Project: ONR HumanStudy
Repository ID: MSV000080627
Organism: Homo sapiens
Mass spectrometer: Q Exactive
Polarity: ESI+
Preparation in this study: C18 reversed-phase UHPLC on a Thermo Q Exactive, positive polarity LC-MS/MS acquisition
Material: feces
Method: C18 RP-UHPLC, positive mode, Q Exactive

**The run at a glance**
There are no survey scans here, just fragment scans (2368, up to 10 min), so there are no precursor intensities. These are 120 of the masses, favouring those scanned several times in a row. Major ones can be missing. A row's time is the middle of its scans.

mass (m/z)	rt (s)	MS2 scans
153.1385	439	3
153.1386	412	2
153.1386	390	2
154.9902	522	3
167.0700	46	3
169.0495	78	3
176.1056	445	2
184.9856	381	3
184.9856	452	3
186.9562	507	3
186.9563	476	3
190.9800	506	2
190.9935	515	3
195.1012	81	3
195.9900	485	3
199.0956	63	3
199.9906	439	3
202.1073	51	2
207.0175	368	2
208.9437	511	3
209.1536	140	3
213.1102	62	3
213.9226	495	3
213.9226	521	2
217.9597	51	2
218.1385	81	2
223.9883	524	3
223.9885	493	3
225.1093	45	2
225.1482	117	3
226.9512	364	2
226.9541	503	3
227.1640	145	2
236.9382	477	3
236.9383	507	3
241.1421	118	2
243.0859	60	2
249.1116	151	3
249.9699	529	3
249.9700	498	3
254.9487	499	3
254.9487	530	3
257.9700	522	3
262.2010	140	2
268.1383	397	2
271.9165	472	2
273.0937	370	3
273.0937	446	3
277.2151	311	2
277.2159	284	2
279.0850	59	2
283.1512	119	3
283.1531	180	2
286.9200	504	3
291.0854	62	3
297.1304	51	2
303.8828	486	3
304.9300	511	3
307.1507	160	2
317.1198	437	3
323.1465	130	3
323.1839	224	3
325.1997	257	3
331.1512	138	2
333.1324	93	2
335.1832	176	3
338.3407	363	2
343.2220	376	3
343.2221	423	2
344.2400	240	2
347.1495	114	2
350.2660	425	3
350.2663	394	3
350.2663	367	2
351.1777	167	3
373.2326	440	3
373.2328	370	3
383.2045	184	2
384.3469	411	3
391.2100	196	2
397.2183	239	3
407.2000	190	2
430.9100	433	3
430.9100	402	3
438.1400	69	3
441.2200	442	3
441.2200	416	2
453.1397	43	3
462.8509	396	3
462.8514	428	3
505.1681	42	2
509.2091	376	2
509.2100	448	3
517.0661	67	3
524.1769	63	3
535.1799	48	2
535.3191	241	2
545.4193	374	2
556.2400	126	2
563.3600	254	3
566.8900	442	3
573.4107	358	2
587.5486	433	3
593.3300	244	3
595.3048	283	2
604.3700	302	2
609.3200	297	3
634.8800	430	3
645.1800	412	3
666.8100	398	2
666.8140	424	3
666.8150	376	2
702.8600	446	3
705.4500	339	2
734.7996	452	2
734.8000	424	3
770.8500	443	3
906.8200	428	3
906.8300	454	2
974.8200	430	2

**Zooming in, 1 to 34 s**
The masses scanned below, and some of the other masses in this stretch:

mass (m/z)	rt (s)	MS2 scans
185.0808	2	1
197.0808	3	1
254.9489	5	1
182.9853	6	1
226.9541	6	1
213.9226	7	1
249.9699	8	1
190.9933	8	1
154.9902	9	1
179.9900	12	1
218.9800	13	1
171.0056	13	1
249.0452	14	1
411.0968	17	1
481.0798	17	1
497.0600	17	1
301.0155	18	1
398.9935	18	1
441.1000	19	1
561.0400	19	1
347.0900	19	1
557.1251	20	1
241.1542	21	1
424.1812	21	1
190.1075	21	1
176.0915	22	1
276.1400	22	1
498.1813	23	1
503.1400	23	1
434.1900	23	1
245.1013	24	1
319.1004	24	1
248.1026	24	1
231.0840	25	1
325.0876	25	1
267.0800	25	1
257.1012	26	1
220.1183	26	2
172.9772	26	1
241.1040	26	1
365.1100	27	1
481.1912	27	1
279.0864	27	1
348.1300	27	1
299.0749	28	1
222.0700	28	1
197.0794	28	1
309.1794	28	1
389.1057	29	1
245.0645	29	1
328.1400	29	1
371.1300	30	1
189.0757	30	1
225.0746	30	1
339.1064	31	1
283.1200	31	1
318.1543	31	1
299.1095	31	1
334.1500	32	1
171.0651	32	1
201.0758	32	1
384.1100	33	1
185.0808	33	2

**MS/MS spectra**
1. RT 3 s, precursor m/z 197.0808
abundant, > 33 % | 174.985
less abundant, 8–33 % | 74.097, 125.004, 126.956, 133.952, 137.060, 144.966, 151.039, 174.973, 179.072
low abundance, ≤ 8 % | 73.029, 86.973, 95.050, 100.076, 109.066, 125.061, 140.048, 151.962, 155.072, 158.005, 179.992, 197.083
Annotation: Mass differences fit C2H6O to 151.039, C2H4O2 to 137.060. Fragments: 151.039 C8H7O3+, 137.060 C8H9O2+, 95.050 C6H7O+, 73.029 C3H5O2+. C10H13O4+; most likely C10H12O4 as [M+H]+. No structure assigned. Some main peaks are unassigned, so the spectrum may be mixed.

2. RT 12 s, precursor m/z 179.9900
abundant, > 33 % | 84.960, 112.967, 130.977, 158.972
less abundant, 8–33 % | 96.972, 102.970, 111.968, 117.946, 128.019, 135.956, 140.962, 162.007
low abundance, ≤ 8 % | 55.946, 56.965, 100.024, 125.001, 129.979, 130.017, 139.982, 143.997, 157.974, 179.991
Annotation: Likely inorganic or metal-containing ion.

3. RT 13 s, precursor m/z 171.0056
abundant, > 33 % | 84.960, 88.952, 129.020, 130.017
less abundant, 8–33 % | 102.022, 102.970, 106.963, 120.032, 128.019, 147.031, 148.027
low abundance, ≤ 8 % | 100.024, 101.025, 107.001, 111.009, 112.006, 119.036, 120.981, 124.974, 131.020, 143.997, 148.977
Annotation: Probably not a sample metabolite as such: calcium adduct ion, CaC2H8N2O3Na+.

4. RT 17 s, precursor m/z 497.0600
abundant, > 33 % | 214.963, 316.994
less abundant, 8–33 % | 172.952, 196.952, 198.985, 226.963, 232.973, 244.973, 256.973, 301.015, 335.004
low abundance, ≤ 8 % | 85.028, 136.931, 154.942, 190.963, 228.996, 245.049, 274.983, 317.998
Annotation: Likely inorganic or metal-containing ion.

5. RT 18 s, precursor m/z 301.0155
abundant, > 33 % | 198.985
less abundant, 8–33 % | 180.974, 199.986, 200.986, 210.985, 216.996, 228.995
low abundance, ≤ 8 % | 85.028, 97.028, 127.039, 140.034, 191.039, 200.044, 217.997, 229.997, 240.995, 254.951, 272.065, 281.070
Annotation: Fragments with one fitting formula: 85.028 C4H5O2+. Ranked ion formulas (unconfirmed): C10H10ClN4O3S+, score 0.11. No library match.

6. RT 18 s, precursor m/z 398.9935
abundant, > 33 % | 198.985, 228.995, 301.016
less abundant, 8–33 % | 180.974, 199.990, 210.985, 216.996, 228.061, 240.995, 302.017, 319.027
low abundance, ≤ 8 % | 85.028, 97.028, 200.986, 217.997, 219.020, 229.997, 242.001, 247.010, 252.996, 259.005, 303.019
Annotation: Mass differences fit H3PO4 to 301.016. Fragments with one fitting formula: 85.028 C4H5O2+. No formula scored well. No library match.

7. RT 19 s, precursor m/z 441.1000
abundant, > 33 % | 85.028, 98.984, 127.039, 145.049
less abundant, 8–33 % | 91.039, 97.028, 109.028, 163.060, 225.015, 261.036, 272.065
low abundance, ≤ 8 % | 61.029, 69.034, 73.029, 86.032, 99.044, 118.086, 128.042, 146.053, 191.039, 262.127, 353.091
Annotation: Mass differences fit C6H12O6 to 261.036. Fragment formulas: 163.060 C6H11O5+, 145.049 C6H9O4+, 127.039 C6H7O3+, 98.984 H4O4P+, 97.028 C5H5O2+, 85.028 C4H5O2+. C12H26O15P+; most likely C12H25O15P as [M+H]+. No structure assigned.

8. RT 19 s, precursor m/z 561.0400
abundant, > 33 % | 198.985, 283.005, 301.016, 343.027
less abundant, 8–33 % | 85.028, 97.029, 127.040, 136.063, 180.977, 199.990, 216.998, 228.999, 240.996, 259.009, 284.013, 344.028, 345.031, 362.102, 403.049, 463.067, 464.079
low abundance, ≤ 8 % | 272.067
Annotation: Fragments with one fitting formula: 97.029 C5H5O2+, 85.028 C4H5O2+. No formula scored well. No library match.

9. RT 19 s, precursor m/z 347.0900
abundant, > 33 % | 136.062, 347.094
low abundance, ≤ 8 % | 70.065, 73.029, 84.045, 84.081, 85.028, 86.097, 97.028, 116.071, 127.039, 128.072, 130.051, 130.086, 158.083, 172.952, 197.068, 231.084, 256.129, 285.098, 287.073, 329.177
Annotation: Fragments with one fitting formula: 116.071 C5H10NO2+, 86.097 C5H12N+, 85.028 C4H5O2+, 84.081 C5H10N+, 70.065 C4H8N+. Often a marker: 84.081 (lysine or pipecolate immonium); isomers are possible. No formula scored well. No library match.

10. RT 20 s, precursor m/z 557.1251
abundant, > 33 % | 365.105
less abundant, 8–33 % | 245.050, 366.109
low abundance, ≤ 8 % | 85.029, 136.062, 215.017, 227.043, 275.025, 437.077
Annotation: Ranked ion formulas (unconfirmed): C22H25N2O15+, score 0.12. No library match.

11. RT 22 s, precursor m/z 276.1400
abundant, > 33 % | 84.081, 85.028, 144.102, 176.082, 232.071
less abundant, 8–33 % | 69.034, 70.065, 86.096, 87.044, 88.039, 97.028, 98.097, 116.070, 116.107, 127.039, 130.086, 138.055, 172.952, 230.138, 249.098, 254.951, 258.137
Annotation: Fragments with one fitting formula: 98.097 C6H12N+, 86.096 C5H12N+, 84.081 C5H10N+, 70.065 C4H8N+. Often a marker: 86.096 (leucine or isoleucine immonium), 84.081 (lysine or pipecolate immonium), 70.065 (proline immonium); isomers are possible. No formula scored well. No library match.

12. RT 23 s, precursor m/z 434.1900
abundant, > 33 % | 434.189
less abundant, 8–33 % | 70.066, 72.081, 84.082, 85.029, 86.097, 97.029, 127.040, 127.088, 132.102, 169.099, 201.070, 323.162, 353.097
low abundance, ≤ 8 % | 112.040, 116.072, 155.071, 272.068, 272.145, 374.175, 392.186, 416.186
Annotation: C17H32N5O4S2+; most likely C17H31N5O4S2 as [M+H]+. No structure assigned. This scan alone may not settle the call.

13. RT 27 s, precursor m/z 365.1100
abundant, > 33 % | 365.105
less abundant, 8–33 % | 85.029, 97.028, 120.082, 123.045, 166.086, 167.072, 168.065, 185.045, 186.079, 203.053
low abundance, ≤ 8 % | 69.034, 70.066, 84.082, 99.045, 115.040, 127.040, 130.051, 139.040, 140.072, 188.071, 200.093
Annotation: Fragments with one fitting formula: 140.072 C7H10NO2+, 123.045 C7H7O2+, 85.029 C4H5O2+, 84.082 C5H10N+, 69.034 C4H5O+. Often a marker: 84.082 (lysine or pipecolate immonium); isomers are possible. Ranked ion formulas (unconfirmed): C18H16F3N2O3+, score 0.21. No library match.

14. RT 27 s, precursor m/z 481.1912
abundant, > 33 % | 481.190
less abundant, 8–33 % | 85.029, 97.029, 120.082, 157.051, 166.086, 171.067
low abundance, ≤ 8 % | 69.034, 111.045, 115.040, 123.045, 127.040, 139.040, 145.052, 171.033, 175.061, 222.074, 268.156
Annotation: Fragments with one fitting formula: 120.082 C8H10N+, 97.029 C5H5O2+, 85.029 C4H5O2+. Often a marker: 120.082 (phenylalanine immonium); isomers are possible. No formula scored well. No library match.

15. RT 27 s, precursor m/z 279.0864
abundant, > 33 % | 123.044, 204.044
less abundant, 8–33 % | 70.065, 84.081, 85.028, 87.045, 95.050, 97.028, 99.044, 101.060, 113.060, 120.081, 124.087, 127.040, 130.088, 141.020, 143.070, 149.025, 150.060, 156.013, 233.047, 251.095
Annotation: Fragments with one fitting formula: 120.081 C8H10N+, 95.050 C6H7O+, 85.028 C4H5O2+, 84.081 C5H10N+, 70.065 C4H8N+. Often a marker: 120.081 (phenylalanine immonium), 84.081 (lysine or pipecolate immonium), 70.065 (proline immonium); isomers are possible. Ranked ion formulas (unconfirmed): C15H11N4O2+, score 0.14. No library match.

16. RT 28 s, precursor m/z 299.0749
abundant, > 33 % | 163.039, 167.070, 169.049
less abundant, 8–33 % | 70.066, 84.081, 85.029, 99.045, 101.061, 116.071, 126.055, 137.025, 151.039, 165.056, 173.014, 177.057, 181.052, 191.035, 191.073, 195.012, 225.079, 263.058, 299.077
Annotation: Fragments with one fitting formula: 116.071 C5H10NO2+, 101.061 C5H9O2+, 99.045 C5H7O2+, 85.029 C4H5O2+, 84.081 C5H10N+. Often a marker: 84.081 (lysine or pipecolate immonium); isomers are possible. Ranked ion formulas (unconfirmed): C12H10F3N4O2+, score 0.35. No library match.

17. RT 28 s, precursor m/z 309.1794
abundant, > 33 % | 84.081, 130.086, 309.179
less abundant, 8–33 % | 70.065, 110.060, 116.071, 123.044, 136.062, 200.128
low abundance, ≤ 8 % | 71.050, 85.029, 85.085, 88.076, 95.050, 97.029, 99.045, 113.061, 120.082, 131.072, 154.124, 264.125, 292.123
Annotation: Fragment formulas: 130.086 C6H12NO2+, 110.060 C6H8NO+, 84.081 C5H10N+. Tentative composition C16H25N2O4+.

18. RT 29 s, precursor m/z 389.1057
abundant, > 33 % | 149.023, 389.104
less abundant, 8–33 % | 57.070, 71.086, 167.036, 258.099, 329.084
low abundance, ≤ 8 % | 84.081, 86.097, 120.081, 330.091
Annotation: Mass differences fit C2H4O2 to 329.084. C14H22NaO11+; most likely C14H22O11 as [M+Na]+. No structure assigned. Another ion of the same compound would help confirm this.

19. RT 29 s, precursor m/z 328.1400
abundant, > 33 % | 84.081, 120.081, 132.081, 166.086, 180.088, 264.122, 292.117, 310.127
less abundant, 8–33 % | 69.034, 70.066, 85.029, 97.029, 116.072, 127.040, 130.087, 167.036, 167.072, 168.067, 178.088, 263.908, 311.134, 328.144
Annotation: Mass differences fit CH2O2 + H2O to 264.122, C6H10O5 to 166.086. Fragment formulas: 310.127 C15H20NO6+, 180.088 C6H14NO5+. C15H22NO7+; most likely C15H21NO7 as [M+H]+. No structure assigned.

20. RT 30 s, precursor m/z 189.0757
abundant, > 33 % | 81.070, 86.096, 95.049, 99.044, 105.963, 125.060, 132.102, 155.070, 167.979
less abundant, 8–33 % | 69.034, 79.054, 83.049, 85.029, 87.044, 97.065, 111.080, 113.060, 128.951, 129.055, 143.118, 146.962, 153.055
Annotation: Mass differences fit 2 H2O to 153.055, C2H4O2 to 129.055, CH2O2 + H2O to 125.060. Fragments with one fitting formula: 87.044 C4H7O2+, 85.029 C4H5O2+, 81.070 C6H9+, 79.054 C6H7+. No formula scored well. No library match.

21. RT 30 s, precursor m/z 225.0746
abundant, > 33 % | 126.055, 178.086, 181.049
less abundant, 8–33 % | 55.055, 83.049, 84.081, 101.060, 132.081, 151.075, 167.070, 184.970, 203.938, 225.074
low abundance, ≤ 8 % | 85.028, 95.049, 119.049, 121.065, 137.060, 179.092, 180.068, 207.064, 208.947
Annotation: Mass differences fit C2H2O3 to 151.075. Fragments with one fitting formula: 132.081 C9H10N+, 85.028 C4H5O2+, 55.055 C4H7+. No formula scored well. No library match.

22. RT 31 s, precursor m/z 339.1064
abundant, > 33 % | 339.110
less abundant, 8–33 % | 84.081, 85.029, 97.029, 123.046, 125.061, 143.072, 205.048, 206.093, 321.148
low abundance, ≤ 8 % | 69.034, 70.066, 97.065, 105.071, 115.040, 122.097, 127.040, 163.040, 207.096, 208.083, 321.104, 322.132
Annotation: Fragments with one fitting formula: 105.071 C8H9+, 97.065 C6H9O+, 85.029 C4H5O2+, 84.081 C5H10N+, 70.066 C4H8N+. Often a marker: 84.081 (lysine or pipecolate immonium), 70.066 (proline immonium); isomers are possible. No formula scored well. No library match.

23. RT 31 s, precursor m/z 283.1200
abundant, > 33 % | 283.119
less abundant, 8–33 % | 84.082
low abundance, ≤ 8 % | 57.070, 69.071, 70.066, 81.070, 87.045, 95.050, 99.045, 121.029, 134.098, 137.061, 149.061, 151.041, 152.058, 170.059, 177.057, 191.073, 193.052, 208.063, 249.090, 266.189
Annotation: Mass differences fit C6H10O4 to 137.061. Fragments with one fitting formula: 99.045 C5H7O2+, 95.050 C6H7O+, 87.045 C4H7O2+, 84.082 C5H10N+, 69.071 C5H9+. Often a marker: 84.082 (lysine or pipecolate immonium); isomers are possible. No formula scored well. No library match.

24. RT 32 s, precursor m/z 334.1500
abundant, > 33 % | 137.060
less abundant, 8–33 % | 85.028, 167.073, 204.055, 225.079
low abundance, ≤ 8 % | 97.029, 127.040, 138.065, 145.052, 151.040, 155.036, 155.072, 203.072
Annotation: Assigned ions: 137.060 C8H9O2+, 85.028 C4H5O2+. [M+NH4]+ of C14H20O8. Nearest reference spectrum 2-Hydroxy-4-(2-hydroxyethyl)phenyl-beta-D-glucopyranoside, OCCc1ccc(OC2OC(CO)C(O)C(O)C2O)c(O)c1; the fit is partial, so an isomer is as likely. Class: Organic oxygen compounds > Organooxygen compounds.

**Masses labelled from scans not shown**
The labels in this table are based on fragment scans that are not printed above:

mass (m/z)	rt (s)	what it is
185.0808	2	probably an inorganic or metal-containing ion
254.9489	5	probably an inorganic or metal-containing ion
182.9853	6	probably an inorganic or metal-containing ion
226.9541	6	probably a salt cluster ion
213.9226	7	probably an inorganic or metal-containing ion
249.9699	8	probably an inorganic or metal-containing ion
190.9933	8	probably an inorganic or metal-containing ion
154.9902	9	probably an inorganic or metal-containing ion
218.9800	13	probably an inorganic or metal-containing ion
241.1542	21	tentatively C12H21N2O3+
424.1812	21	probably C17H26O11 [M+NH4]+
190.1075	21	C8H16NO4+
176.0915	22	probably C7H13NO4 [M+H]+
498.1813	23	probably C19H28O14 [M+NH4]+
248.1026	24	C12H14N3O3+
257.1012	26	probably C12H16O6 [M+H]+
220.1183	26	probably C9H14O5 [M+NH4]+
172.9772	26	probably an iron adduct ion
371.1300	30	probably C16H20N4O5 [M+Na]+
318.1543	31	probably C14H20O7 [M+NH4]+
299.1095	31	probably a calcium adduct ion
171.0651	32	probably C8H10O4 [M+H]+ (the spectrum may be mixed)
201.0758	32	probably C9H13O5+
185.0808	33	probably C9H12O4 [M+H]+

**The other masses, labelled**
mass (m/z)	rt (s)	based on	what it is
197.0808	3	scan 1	probably C10H12O4 [M+H]+ (the spectrum may be mixed)
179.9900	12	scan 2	probably an inorganic or metal-containing ion
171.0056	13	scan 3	probably a calcium adduct ion
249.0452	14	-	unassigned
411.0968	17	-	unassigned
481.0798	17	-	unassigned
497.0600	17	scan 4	probably an inorganic or metal-containing ion
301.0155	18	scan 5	unassigned
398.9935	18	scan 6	unassigned
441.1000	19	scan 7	probably C12H25O15P [M+H]+
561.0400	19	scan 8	unassigned
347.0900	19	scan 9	unassigned
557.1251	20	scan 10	unassigned
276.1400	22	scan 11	unassigned
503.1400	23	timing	probably [M+Na]+ of the molecule that gives 498.1813 (C19H28O14)
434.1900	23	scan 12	probably C17H31N5O4S2 [M+H]+
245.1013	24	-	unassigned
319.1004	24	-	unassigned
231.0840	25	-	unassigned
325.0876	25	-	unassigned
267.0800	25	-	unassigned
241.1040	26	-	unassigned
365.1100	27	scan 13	unassigned
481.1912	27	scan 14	unassigned
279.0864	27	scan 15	unassigned
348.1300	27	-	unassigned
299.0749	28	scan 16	unassigned
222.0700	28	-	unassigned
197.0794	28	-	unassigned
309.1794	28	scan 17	tentatively C16H25N2O4+
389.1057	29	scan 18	probably C14H22O11 [M+Na]+
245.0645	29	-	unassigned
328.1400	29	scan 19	probably C15H21NO7 [M+H]+
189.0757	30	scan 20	unassigned
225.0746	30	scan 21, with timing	probably [M+Na]+ of the molecule that gives 220.1183 (C9H14O5)
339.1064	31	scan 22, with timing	probably [M+Na]+ of the molecule that gives 334.1500 (C14H20O8)
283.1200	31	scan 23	unassigned
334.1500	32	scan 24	tentatively 2-Hydroxy-4-(2-hydroxyethyl)phenyl-beta-D-glucopyranoside or an isomer, C14H20O8 [M+NH4]+
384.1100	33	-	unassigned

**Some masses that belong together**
- At 23 s, 2 masses probably come from one molecule, C19H28O14: 498.1813 [M+NH4]+ and 503.1400 [M+Na]+.
- At 26 s, 2 masses probably come from one molecule, C9H14O5: 220.1183 [M+NH4]+ and 225.0746 [M+Na]+.
- At 32 s, 2 masses probably come from one molecule, tentatively 2-Hydroxy-4-(2-hydroxyethyl)phenyl-beta-D-glucopyranoside or an isomer (C14H20O8): 334.1500 [M+NH4]+ and 339.1064 [M+Na]+.